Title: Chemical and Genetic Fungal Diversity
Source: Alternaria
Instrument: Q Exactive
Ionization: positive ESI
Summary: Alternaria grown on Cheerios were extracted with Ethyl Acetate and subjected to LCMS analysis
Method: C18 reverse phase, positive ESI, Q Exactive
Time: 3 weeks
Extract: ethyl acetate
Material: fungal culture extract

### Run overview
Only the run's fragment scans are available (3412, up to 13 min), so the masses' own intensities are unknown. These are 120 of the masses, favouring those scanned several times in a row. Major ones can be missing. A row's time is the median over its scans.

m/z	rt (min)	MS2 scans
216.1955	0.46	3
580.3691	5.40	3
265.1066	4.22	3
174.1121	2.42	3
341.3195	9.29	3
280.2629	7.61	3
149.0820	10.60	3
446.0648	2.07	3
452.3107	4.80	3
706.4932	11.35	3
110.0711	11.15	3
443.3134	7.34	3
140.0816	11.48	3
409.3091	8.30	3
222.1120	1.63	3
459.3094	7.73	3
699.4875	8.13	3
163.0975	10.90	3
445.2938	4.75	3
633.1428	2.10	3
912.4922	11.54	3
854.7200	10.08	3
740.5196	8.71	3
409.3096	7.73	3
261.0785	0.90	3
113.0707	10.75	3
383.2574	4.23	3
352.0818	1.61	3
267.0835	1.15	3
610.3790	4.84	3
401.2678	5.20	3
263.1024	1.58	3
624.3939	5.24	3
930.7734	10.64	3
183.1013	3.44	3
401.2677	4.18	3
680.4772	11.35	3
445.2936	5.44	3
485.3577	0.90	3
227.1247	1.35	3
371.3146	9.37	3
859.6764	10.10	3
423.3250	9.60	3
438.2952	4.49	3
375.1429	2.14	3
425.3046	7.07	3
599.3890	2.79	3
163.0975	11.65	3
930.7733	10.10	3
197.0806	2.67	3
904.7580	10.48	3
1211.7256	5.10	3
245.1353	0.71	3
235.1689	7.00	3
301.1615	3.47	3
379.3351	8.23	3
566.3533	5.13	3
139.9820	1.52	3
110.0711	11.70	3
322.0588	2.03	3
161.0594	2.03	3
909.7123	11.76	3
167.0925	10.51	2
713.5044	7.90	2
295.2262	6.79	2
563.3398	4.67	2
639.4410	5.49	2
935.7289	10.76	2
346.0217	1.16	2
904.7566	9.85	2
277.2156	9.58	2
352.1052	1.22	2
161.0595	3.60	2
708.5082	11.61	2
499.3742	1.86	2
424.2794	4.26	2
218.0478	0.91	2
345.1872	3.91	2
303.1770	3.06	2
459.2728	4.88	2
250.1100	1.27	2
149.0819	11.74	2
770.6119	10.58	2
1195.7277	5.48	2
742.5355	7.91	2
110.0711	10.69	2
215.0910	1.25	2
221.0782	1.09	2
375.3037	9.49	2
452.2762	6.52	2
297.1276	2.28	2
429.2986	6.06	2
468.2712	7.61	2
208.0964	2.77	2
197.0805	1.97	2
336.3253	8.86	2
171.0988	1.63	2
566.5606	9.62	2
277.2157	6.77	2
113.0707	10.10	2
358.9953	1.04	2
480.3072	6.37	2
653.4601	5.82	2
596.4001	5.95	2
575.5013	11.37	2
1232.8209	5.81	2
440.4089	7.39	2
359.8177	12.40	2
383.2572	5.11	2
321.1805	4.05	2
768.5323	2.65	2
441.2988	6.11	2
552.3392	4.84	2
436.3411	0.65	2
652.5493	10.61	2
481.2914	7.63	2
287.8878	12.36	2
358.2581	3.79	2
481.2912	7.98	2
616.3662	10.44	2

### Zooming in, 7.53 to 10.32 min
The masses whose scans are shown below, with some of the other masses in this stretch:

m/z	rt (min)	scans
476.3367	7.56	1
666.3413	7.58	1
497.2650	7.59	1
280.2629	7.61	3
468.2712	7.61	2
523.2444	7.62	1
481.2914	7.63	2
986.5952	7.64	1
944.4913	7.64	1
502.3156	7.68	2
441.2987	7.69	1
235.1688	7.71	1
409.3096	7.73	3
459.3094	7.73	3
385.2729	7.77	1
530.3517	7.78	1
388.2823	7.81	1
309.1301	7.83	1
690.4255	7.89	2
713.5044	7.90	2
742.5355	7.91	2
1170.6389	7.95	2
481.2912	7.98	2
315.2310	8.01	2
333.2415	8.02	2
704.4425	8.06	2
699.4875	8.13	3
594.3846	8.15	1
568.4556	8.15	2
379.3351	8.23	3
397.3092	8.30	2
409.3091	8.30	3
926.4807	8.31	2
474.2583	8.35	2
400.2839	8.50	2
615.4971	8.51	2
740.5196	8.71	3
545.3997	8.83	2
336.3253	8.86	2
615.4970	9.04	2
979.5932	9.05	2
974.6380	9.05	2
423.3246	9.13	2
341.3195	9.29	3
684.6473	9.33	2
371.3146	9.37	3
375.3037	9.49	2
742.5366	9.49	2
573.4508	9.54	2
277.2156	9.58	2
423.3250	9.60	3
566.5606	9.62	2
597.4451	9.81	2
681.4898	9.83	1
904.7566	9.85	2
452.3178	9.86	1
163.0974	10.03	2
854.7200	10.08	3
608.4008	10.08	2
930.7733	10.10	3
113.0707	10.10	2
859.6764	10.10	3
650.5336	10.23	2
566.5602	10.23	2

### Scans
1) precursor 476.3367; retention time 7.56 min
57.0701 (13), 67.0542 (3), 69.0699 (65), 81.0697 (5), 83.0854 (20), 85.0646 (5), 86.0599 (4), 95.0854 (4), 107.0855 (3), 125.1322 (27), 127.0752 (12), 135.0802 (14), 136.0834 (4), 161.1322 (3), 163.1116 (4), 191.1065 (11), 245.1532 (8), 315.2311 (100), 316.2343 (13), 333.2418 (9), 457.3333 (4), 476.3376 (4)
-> [M+NH4]+ of C28H42O5; a weak lead is Chaxine B, CC(C)C(C)C=CC(C)C1CCC2C(=CC(=O)OC3(C)CCC(O)CC3=O)C(=O)CCC21C or something close to it. Estimated probability 0.51.
Peak assignments:
m/z 57.0701 C4H9+
m/z 69.0699 C5H9+
m/z 81.0697 C6H9+
m/z 83.0854 C6H11+
m/z 85.0646 C5H9O+
m/z 125.1322 C9H17+
m/z 127.0752 C7H11O2+
m/z 135.0802 C9H11O+
m/z 191.1065 C12H15O2+
m/z 245.1532 C16H21O2+
m/z 315.2311 C21H31O2+
m/z 333.2418 C21H33O3+
m/z 476.3376 precursor
Structure candidates for C28H42O5 [M+NH4]+, most likely first:
Chaxine B, CC(C)C(C)C=CC(C)C1CCC2C(=CC(=O)OC3(C)CCC(O)CC3=O)C(=O)CCC21C (33%)
CC(C)C(C)C=CC(C)C1CCC2C(=CC(=O)OC3CCC(C)(O)C(=O)C3)C(=O)CCC21C (14%)
none of these (53%)

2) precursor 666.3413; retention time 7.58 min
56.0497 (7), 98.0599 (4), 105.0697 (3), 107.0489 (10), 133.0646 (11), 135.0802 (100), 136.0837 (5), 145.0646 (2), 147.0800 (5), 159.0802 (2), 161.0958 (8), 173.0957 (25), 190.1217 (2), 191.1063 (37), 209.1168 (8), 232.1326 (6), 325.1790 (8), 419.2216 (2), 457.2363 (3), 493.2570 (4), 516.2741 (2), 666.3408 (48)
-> Best ion formula, uncertain: C41H48NO7+. Estimated probability 0.68.
Peak assignments:
m/z 56.0497 C3H6N+
m/z 107.0489 C7H7O+
m/z 133.0646 C9H9O+
m/z 135.0802 C9H11O+
m/z 147.0800 C10H11O+
m/z 161.0958 C11H13O+
m/z 173.0957 C12H13O+
m/z 191.1063 C12H15O2+
m/z 209.1168 C12H17O3+
m/z 232.1326 C14H18NO2+
m/z 325.1790 C21H25O3+
m/z 666.3408 precursor

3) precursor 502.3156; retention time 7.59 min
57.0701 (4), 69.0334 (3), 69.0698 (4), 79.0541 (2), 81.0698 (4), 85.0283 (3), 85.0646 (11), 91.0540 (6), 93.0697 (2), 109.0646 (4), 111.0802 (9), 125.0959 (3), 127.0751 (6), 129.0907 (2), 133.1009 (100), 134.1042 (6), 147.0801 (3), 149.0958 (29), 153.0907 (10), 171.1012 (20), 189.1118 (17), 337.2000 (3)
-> Level 3: C29H40O6 | [M+NH4]+ | CCCc1ccc(C2OC(C(O)CO)C3OC(c4ccc(CCC)cc4)OC(CCC)C3O2)cc1 or isomer.
Peak assignments:
m/z 79.0541 C6H7+
m/z 85.0646 C5H9O+
m/z 91.0540 C7H7+
m/z 109.0646 C7H9O+
m/z 133.1009 C10H13+
m/z 147.0801 C10H11O+
m/z 149.0958 C10H13O+
m/z 153.0907 C9H13O2+
m/z 171.1012 C9H15O3+
m/z 189.1118 C9H17O4+

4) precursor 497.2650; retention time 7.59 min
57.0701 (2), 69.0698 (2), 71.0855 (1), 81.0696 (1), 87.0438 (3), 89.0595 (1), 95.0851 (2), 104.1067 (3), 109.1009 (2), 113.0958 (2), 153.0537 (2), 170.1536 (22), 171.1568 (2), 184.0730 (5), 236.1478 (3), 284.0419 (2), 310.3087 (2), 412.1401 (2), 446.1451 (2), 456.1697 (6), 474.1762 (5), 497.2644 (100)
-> Elutes with scan 1, and together they fit one molecule, C28H42O5, as [M+NH4]+ there and [M+K]+ here. So this ion is probably C28H42KO5+.

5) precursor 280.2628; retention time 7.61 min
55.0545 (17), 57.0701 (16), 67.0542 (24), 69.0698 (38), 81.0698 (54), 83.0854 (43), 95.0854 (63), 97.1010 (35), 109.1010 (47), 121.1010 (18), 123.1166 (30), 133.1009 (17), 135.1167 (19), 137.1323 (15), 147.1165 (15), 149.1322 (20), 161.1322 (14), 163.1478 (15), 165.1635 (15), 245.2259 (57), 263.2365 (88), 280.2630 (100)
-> A weak lead: FA 18:2 amide, C18H33NO, [M+H]+. Estimated probability 0.66.
Peak assignments:
m/z 55.0545 C4H7+
m/z 57.0701 C4H9+
m/z 67.0542 C5H7+
m/z 69.0698 C5H9+
m/z 81.0698 C6H9+
m/z 83.0854 C6H11+
m/z 95.0854 C7H11+
m/z 97.1010 C7H13+
m/z 109.1010 C8H13+
m/z 121.1010 C9H13+
m/z 123.1166 C9H15+
m/z 133.1009 C10H13+
m/z 135.1167 C10H15+
m/z 137.1323 C10H17+
m/z 147.1165 C11H15+
m/z 149.1322 C11H17+
m/z 163.1478 C12H19+
m/z 165.1635 C12H21+
m/z 245.2259 C18H29+
m/z 263.2365 C18H31O+
m/z 280.2630 precursor

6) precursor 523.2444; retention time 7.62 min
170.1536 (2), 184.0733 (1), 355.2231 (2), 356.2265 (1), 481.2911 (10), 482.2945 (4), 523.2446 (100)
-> Elutes with scan 3, and together they fit one molecule, C29H40O6, as [M+NH4]+ there and [M+K]+ here. The ion is then C29H40KO6+.

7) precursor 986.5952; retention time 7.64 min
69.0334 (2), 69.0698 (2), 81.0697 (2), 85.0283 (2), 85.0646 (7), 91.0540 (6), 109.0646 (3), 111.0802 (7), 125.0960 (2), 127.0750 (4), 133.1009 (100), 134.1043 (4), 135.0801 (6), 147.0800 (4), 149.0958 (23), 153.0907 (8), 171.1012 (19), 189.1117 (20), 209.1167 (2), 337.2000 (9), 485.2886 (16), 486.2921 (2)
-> Elutes with scan 3, and together they fit one molecule, C29H40O6, as [M+NH4]+ there and [2M+NH4]+ here. [2M+NH4]+ of C29H40O6, probably CCCc1ccc(C2OC(C(O)CO)C3OC(c4ccc(CCC)cc4)OC(CCC)C3O2)cc1. Another ion of the same compound would help confirm this. Estimated probability 0.74.
Peak assignments:
m/z 85.0646 C5H9O+
m/z 91.0540 C7H7+ benzyl/tropylium
m/z 111.0802 C7H11O+
m/z 127.0750 C7H11O2+
m/z 133.1009 C10H13+
m/z 135.0801 C9H11O+
m/z 149.0958 C10H13O+
m/z 153.0907 C9H13O2+
m/z 171.1012 C9H15O3+
m/z 189.1117 C9H17O4+
m/z 337.2000 C19H29O5+
m/z 485.2886 C29H41O6+

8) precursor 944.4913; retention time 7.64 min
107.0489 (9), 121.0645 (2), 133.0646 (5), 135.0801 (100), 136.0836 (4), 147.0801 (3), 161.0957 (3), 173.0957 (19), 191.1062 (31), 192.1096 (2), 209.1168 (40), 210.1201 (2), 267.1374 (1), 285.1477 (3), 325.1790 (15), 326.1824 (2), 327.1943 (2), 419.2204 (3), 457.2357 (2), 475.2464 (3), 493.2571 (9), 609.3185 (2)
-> Ion C57H70NO11+, likely [M+NH4]+ of C57H66O11; structure open. Estimated probability 0.85.
Peak assignments:
m/z 107.0489 C7H7O+
m/z 133.0646 C9H9O+
m/z 135.0801 C9H11O+
m/z 173.0957 C12H13O+
m/z 191.1062 C12H15O2+
m/z 209.1168 C12H17O3+
m/z 325.1790 C21H25O3+
m/z 493.2571 C30H37O6+
Structure candidates for C57H66O11 [M+NH4]+, most likely first:
CC(C)(c1ccc(OCC(O)CO)cc1)c1ccc(OCC(O)COc2ccc(C(C)(C)c3ccc(OCC(O)COc4ccc(C(C)(C)c5ccc(OCC6CO6)cc5)cc4)cc3)cc2)cc1 (in silico) (16%)
none of these (84%)

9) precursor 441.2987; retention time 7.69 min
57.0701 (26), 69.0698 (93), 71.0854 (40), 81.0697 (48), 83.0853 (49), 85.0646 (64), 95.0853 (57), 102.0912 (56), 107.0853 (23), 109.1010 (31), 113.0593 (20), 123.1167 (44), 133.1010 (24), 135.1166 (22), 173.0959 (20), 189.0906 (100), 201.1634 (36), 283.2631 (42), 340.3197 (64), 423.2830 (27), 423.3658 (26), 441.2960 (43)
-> Composition C28H41O4+; not identified further. This scan alone may not settle the call. Estimated probability 0.97.
Peak assignments:
m/z 57.0701 C4H9+
m/z 69.0698 C5H9+
m/z 71.0854 C5H11+
m/z 81.0697 C6H9+
m/z 83.0853 C6H11+
m/z 85.0646 C5H9O+
m/z 95.0853 C7H11+
m/z 107.0853 C8H11+
m/z 109.1010 C8H13+
m/z 113.0593 C6H9O2+
m/z 123.1167 C9H15+
m/z 133.1010 C10H13+
m/z 135.1166 C10H15+
m/z 173.0959 C12H13O+
m/z 189.0906 C12H13O2+
m/z 201.1634 C15H21+
m/z 283.2631 C18H35O2+
m/z 441.2960 precursor

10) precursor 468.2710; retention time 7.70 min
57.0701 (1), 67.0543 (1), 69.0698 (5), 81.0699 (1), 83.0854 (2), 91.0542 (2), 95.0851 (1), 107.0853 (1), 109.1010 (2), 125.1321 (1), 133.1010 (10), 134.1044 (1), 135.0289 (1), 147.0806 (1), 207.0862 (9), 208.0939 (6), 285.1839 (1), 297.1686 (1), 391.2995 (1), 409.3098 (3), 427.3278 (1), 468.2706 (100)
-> Ion C26H39NNaO5+, likely [M+Na]+ of C26H39NO5; structure open. Estimated probability 0.80.
Peak assignments:
m/z 57.0701 C4H9+
m/z 67.0543 C5H7+
m/z 69.0698 C5H9+
m/z 81.0699 C6H9+
m/z 83.0854 C6H11+
m/z 91.0542 C7H7+
m/z 95.0851 C7H11+
m/z 107.0853 C8H11+
m/z 109.1010 C8H13+
m/z 125.1321 C9H17+
m/z 133.1010 C10H13+
m/z 135.0289 C4H7O5+
m/z 147.0806 C10H11O+
m/z 208.0939 C9H15NNaO3+
m/z 285.1839 C19H25O2+
m/z 297.1686 C16H25O5+
m/z 468.2706 precursor

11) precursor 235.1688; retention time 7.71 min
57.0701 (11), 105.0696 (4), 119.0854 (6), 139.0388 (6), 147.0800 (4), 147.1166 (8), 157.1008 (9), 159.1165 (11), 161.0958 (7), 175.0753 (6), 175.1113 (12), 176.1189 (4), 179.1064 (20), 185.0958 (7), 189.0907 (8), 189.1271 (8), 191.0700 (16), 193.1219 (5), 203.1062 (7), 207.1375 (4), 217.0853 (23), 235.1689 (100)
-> Ion C15H23O2+, likely [M+H]+ of C15H22O2; structure open. Estimated probability 0.92.
Peak assignments:
m/z 57.0701 C4H9+
m/z 105.0696 C8H9+
m/z 119.0854 C9H11+
m/z 147.0800 C10H11O+
m/z 147.1166 C11H15+
m/z 157.1008 C12H13+
m/z 159.1165 C12H15+
m/z 161.0958 C11H13O+
m/z 175.1113 C12H15O+
m/z 176.1189 C12H16O+•
m/z 179.1064 C11H15O2+
m/z 189.1271 C13H17O+
m/z 193.1219 C12H17O2+
m/z 207.1375 C13H19O2+
m/z 235.1689 precursor
Structure candidates for C15H22O2 [M+H]+, most likely first:
3,5-Ditert-butyl-4-hydroxybenzaldehyde, CC(C)(C)c1cc(C=O)cc(C(C)(C)C)c1O (37%)
3,5-Di-tert-butylsalicylaldehyde, CC(C)(C)c1cc(C=O)c(O)c(C(C)(C)C)c1 (19%)
3,5-Di-tert-butylbenzoic acid, CC(C)(C)c1cc(C(=O)O)cc(C(C)(C)C)c1 (4%)
none of these (40%)

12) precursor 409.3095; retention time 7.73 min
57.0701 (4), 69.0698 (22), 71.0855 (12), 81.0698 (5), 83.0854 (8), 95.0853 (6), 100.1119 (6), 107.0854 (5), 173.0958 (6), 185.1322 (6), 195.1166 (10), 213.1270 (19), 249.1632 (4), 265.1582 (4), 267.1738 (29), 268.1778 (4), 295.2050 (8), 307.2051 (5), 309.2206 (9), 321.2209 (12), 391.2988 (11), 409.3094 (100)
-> Composition C28H41O2+; not identified further. This scan alone may not settle the call. Estimated probability 0.95.
Peak assignments:
m/z 57.0701 C4H9+
m/z 69.0698 C5H9+
m/z 71.0855 C5H11+
m/z 81.0698 C6H9+
m/z 83.0854 C6H11+
m/z 95.0853 C7H11+
m/z 107.0854 C8H11+
m/z 173.0958 C12H13O+
m/z 185.1322 C14H17+
m/z 195.1166 C15H15+
m/z 213.1270 C15H17O+
m/z 249.1632 C19H21+
m/z 265.1582 C19H21O+
m/z 267.1738 C19H23O+
m/z 295.2050 C21H27O+
m/z 307.2051 C22H27O+
m/z 309.2206 C22H29O+
m/z 321.2209 C23H29O+
m/z 391.2988 C28H39O+
m/z 409.3094 precursor

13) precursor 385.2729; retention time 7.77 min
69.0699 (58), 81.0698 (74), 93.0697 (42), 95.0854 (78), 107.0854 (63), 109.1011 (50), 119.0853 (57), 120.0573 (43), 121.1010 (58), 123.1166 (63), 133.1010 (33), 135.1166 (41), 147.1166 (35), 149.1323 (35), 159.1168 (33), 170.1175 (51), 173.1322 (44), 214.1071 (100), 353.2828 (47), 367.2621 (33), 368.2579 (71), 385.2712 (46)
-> Composition C25H37O3+; not identified further. Estimated probability 0.93.
Peak assignments:
m/z 69.0699 C5H9+
m/z 81.0698 C6H9+
m/z 93.0697 C7H9+
m/z 95.0854 C7H11+
m/z 107.0854 C8H11+
m/z 109.1011 C8H13+
m/z 119.0853 C9H11+
m/z 120.0573 C8H8O+•
m/z 121.1010 C9H13+
m/z 123.1166 C9H15+
m/z 133.1010 C10H13+
m/z 135.1166 C10H15+
m/z 147.1166 C11H15+
m/z 149.1323 C11H17+
m/z 159.1168 C12H15+
m/z 173.1322 C13H17+
m/z 367.2621 C25H35O2+
m/z 385.2712 precursor

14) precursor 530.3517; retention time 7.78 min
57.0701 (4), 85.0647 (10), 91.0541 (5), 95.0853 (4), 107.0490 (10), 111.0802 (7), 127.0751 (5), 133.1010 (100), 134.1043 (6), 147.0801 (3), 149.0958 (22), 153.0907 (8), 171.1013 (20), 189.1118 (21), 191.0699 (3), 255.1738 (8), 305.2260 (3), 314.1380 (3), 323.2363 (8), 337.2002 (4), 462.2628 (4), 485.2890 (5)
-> Small ions: 171.1013 C9H15O3+, 149.0958 C10H13O+, 133.1010 C10H13+, 111.0802 C7H11O+, 107.0490 C7H7O+, 91.0541 C7H7+, 85.0647 C5H9O+.

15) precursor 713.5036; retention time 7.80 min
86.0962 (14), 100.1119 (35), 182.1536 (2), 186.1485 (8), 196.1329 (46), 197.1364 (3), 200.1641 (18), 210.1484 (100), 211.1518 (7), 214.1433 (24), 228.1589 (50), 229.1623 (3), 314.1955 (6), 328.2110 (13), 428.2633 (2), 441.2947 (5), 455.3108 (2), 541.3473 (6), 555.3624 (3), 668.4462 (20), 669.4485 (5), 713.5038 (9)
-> Precursor loses C2H7N to 668.4462. Tentative formulas, best first: C37H69N4O9+ 0.68. If C37H69N4O9+: assigned product ions: 668.4462 C35H62N3O9+, 541.3473 C28H49N2O8+, 441.2947 C23H41N2O6+, 328.2110 C17H30NO5+, 314.1955 C16H28NO5+, 228.1589 C12H22NO3+, 214.1433 C11H20NO3+, 210.1484 C12H20NO2+, 200.1641 C11H22NO2+, 196.1329 C11H18NO2+, 186.1485 C10H20NO2+, 100.1119 C6H14N+, 86.0962 C5H12N+.

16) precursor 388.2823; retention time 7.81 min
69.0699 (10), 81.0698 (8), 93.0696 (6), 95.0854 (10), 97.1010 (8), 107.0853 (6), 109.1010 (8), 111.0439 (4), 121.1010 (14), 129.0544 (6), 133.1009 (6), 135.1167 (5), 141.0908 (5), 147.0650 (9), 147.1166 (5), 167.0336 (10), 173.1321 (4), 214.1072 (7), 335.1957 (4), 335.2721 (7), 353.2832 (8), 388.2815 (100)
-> Small ions: 173.1321 C13H17+, 147.1166 C11H15+, 147.0650 C6H11O4+, 141.0908 C8H13O2+, 135.1167 C10H15+, 133.1009 C10H13+, 129.0544 C6H9O3+, 121.1010 C9H13+, 111.0439 C6H7O2+, 109.1010 C8H13+, 107.0853 C8H11+, 97.1010 C7H13+, 95.0854 C7H11+, 93.0696 C7H9+, 81.0698 C6H9+, 69.0699 C5H9+.

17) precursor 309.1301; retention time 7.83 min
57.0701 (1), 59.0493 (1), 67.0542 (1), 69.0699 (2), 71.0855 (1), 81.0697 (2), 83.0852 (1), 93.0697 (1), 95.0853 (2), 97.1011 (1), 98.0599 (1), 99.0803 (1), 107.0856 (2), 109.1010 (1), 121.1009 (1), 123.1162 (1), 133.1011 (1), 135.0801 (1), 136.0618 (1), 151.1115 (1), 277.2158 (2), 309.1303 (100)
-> Best ion formula, uncertain: C14H22NaO6+. Estimated probability 0.70.
Peak assignments:
m/z 57.0701 C4H9+
m/z 59.0493 C3H7O+
m/z 67.0542 C5H7+
m/z 69.0699 C5H9+
m/z 71.0855 C5H11+
m/z 81.0697 C6H9+
m/z 83.0852 C6H11+
m/z 93.0697 C7H9+
m/z 95.0853 C7H11+
m/z 97.1011 C7H13+
m/z 99.0803 C6H11O+
m/z 107.0856 C8H11+
m/z 109.1010 C8H13+
m/z 121.1009 C9H13+
m/z 123.1162 C9H15+
m/z 133.1011 C10H13+
m/z 135.0801 C9H11O+
m/z 151.1115 C10H15O+
m/z 309.1303 precursor

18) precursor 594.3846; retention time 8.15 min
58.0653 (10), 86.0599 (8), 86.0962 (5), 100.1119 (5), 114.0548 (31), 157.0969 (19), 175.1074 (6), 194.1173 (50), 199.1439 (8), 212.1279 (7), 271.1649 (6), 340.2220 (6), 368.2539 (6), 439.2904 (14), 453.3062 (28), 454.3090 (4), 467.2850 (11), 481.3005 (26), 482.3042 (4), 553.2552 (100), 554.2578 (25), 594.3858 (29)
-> Ion C30H52N5O7+, likely [M+H]+ of C30H51N5O7; structure open. Estimated probability 0.94. Likely class: Peptidomimetics.
Peak assignments:
m/z 58.0653 C3H8N+
m/z 86.0599 C4H8NO+
m/z 86.0962 C5H12N+
m/z 100.1119 C6H14N+
m/z 114.0548 C5H8NO2+
m/z 157.0969 C7H13N2O2+
m/z 175.1074 C7H15N2O3+
m/z 194.1173 C11H16NO2+
m/z 199.1439 C10H19N2O2+
m/z 212.1279 C11H18NO3+
m/z 271.1649 C13H23N2O4+
m/z 340.2220 C17H30N3O4+
m/z 368.2539 C19H34N3O4+
m/z 439.2904 C22H39N4O5+
m/z 453.3062 C23H41N4O5+
m/z 467.2850 C23H39N4O6+
m/z 481.3005 C24H41N4O6+
m/z 594.3858 precursor
Structure candidates for C30H51N5O7 [M+H]+, most likely first:
Destruxin B, CCC(C)C1N=C(O)C2CCCN2C(=O)C(CC(C)C)OC(=O)CCN=C(O)C(C)N(C)C(=O)C(C(C)C)N(C)C1=O (10%)
Bursaphelocide-B, CCC(C)C1N=C(O)C2CCCN2C(=O)C(C(C)CC)OC(=O)CCN=C(O)C(C)N(C)C(=O)C(C(C)C)N(C)C1=O (5%)
none of these (85%)

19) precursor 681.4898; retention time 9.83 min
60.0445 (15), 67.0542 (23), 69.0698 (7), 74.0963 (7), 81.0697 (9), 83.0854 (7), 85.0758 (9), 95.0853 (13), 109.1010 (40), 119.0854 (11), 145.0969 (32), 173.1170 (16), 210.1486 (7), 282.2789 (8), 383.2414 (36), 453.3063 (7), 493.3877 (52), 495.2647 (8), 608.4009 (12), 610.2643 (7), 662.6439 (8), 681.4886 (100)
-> Small ions: 173.1170 C9H17O3+, 145.0969 C6H13N2O2+, 119.0854 C9H11+, 109.1010 C8H13+, 95.0853 C7H11+, 85.0758 C4H9N2+, 83.0854 C6H11+, 81.0697 C6H9+, 74.0963 C4H12N+, 69.0698 C5H9+, 67.0542 C5H7+, 60.0445 C2H6NO+. Tentative formulas, best first: C35H65N6O7+ 0.13.

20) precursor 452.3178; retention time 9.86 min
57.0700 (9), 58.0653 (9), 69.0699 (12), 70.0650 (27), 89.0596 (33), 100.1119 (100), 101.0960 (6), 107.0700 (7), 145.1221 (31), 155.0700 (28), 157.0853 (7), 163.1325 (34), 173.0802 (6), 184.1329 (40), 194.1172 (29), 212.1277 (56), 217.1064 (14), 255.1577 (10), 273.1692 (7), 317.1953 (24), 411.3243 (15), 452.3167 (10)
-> Tentative formulas, best first: C26H46NO3S+ 0.58. If right, neutral C26H45NO3S, [M+H]+. If C26H46NO3S+: assigned ions: 212.1277 C11H18NO3+, 194.1172 C11H16NO2+, 184.1329 C10H18NO2+, 163.1325 C8H19O3+, 157.0853 C8H13O3+, 155.0700 C8H11O3+, 145.1221 C8H17O2+, 107.0700 C4H11O3+, 101.0960 C6H13O+, 100.1119 C6H14N+, 70.0650 C4H8N+, 69.0699 C5H9+, 58.0653 C3H8N+, 57.0700 C4H9+.

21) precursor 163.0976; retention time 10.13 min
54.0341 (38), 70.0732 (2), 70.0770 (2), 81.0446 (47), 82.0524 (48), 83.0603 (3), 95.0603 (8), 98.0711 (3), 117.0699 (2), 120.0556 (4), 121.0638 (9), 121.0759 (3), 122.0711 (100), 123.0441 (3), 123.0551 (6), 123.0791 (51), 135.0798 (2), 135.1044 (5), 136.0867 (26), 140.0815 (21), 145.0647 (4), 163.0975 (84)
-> Composition C8H11N4+; not identified further. Estimated probability 1.00.
Peak assignments:
m/z 54.0341 C3H4N+
m/z 81.0446 C4H5N2+
m/z 95.0603 C5H7N2+
m/z 122.0711 C6H8N3+
m/z 123.0791 C6H9N3+•
m/z 136.0867 C7H10N3+
m/z 163.0975 precursor

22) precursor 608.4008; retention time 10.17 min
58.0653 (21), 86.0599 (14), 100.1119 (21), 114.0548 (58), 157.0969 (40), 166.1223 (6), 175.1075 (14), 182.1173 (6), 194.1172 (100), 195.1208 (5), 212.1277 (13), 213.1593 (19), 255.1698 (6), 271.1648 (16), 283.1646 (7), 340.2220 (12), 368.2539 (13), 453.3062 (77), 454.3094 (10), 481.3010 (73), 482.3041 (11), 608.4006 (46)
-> Ion C31H54N5O7+, likely [M+H]+ of C31H53N5O7; structure open. Estimated probability 1.00. Likely class: Peptidomimetics.
Peak assignments:
m/z 58.0653 C3H8N+
m/z 86.0599 C4H8NO+
m/z 100.1119 C6H14N+
m/z 114.0548 C5H8NO2+
m/z 157.0969 C7H13N2O2+
m/z 166.1223 C10H16NO+
m/z 175.1075 C7H15N2O3+
m/z 182.1173 C10H16NO2+
m/z 194.1172 C11H16NO2+
m/z 212.1277 C11H18NO3+
m/z 213.1593 C11H21N2O2+
m/z 255.1698 C13H23N2O3+
m/z 271.1648 C13H23N2O4+
m/z 283.1646 C14H23N2O4+
m/z 340.2220 C17H30N3O4+
m/z 368.2539 C19H34N3O4+
m/z 453.3062 C23H41N4O5+
m/z 481.3010 C24H41N4O6+
m/z 608.4006 precursor
Structure candidates for C31H53N5O7 [M+H]+, most likely first:
CCC(C)C1NC(=O)C2CCCN2C(=O)C(C(C)CC)OC(=O)CCNC(=O)C(C)N(C)C(=O)C(C(C)CC)N(C)C1=O (7%)
CCC(C)C1N=C(O)C2CCCN2C(=O)C(CC(C)C)OC(=O)CCN=C(O)C(C)N(C)C(=O)C(C(C)CC)N(C)C1=O (6%)
none of these (87%)

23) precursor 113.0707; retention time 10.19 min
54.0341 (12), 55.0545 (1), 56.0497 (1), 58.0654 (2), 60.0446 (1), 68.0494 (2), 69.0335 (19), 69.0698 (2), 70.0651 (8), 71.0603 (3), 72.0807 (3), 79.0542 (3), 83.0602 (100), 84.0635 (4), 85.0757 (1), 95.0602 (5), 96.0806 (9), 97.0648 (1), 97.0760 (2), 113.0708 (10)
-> Composition C5H9N2O+; not identified further. Estimated probability 1.00.
Peak assignments:
m/z 54.0341 C3H4N+
m/z 69.0335 C4H5O+
m/z 70.0651 C4H8N+
m/z 83.0602 C4H7N2+
m/z 95.0602 C5H7N2+
m/z 113.0708 precursor

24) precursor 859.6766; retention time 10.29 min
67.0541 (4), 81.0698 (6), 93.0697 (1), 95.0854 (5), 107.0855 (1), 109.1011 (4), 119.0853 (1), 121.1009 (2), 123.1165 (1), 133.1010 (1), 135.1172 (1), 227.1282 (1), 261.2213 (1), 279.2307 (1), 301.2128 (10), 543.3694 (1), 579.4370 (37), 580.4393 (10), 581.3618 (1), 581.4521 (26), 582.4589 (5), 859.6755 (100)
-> Best ion formula, uncertain: C54H92NaO6+. Estimated probability 0.61.
Peak assignments:
m/z 67.0541 C5H7+
m/z 81.0698 C6H9+
m/z 95.0854 C7H11+
m/z 109.1011 C8H13+
m/z 121.1009 C9H13+
m/z 301.2128 C18H30NaO2+
m/z 579.4370 C36H60NaO4+
m/z 581.4521 C36H62NaO4+
m/z 582.4589 C36H63NaO4+•
m/z 859.6755 precursor

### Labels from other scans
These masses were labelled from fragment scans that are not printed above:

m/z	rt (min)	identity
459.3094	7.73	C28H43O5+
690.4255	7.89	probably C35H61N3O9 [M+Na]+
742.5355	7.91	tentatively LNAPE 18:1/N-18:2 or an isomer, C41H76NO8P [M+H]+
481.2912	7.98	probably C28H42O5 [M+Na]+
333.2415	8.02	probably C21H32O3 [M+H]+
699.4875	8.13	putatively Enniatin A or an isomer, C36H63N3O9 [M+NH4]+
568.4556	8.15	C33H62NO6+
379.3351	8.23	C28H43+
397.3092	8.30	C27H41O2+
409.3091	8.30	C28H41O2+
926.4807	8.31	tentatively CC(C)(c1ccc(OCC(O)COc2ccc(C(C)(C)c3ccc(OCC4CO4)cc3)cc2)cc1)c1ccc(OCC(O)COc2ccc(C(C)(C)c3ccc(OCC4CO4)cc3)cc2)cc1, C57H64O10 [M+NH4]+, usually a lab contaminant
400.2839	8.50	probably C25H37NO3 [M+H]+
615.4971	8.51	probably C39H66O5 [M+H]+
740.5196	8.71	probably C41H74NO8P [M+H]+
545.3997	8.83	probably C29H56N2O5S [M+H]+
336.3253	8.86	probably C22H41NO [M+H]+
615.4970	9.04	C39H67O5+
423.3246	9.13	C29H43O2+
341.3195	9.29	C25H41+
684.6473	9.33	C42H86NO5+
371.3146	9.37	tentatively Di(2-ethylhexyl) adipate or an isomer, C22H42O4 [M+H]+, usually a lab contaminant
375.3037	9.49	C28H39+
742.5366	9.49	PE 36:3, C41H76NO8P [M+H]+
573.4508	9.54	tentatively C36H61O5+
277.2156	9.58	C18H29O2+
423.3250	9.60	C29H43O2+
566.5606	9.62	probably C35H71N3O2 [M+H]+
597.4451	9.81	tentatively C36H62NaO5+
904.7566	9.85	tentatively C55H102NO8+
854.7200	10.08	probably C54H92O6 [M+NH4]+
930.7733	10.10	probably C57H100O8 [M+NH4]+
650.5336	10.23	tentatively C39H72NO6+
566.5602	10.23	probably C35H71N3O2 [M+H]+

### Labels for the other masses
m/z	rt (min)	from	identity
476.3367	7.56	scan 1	tentatively Chaxine B or an isomer, C28H42O5 [M+NH4]+
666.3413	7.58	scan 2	tentatively C41H48NO7+
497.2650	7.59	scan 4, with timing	probably [M+K]+ of the molecule that gives 476.3367 (tentatively Chaxine B or an isomer)
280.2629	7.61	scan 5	tentatively FA 18:2 amide, C18H33NO [M+H]+
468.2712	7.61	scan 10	probably C26H39NO5 [M+Na]+
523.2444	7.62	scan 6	probably C29H40KO6+
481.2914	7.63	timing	probably [M+Na]+ of the molecule that gives 476.3367 (tentatively Chaxine B or an isomer)
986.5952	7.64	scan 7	likely CCCc1ccc(C2OC(C(O)CO)C3OC(c4ccc(CCC)cc4)OC(CCC)C3O2)cc1, C29H40O6 [2M+NH4]+
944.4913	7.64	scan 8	probably C57H66O11 [M+NH4]+
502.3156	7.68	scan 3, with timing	probably [M+NH4]+ of the molecule that gives 986.5952 (C29H40O6)
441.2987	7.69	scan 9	probably C28H41O4+
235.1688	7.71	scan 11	probably C15H22O2 [M+H]+
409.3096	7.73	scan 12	probably C28H41O2+
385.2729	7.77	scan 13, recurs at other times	C25H37O3+ (perhaps background, or a peak's tail)
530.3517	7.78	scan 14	unknown
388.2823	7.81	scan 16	unknown
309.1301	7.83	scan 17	tentatively C14H22NaO6+
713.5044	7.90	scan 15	unknown
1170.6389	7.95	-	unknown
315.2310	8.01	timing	probably [M+H-H2O]+ of the molecule that gives 333.2415 (C21H32O3)
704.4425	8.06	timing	probably [M+Na]+ of the molecule that gives 699.4875 (putatively Enniatin A or an isomer)
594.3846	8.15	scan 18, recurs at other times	probably C30H51N5O7 [M+H]+ (perhaps background, or a peak's tail)
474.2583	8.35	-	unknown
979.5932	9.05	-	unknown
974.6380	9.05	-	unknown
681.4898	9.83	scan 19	unknown
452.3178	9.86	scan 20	unknown
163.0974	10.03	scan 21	C8H11N4+
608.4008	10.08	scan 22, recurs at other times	probably C31H53N5O7 [M+H]+ (perhaps background, or a peak's tail)
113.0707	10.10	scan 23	C5H9N2O+
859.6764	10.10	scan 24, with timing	probably [M+Na]+ of the molecule that gives 854.7200 (C54H92O6)

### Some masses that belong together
- At 7.56 min, 3 masses probably come from one molecule, tentatively Chaxine B or an isomer (C28H42O5): 476.3367 [M+NH4]+, 481.2914 [M+Na]+ and 497.2650 [M+K]+.
- At 7.64 min, 2 masses probably come from one molecule, likely CCCc1ccc(C2OC(C(O)CO)C3OC(c4ccc(CCC)cc4)OC(CCC)C3O2)cc1 (C29H40O6): 986.5952 [2M+NH4]+ and 502.3156 [M+NH4]+.
- At 8.02 min, 2 masses probably come from one molecule, C21H32O3: 333.2415 [M+H]+ and 315.2310 [M+H-H2O]+.
- At 8.13 min, 2 masses probably come from one molecule, putatively Enniatin A or an isomer (C36H63N3O9): 699.4875 [M+NH4]+ and 704.4425 [M+Na]+.
- At 10.08 min, 2 masses probably come from one molecule, C54H92O6: 854.7200 [M+NH4]+ and 859.6764 [M+Na]+.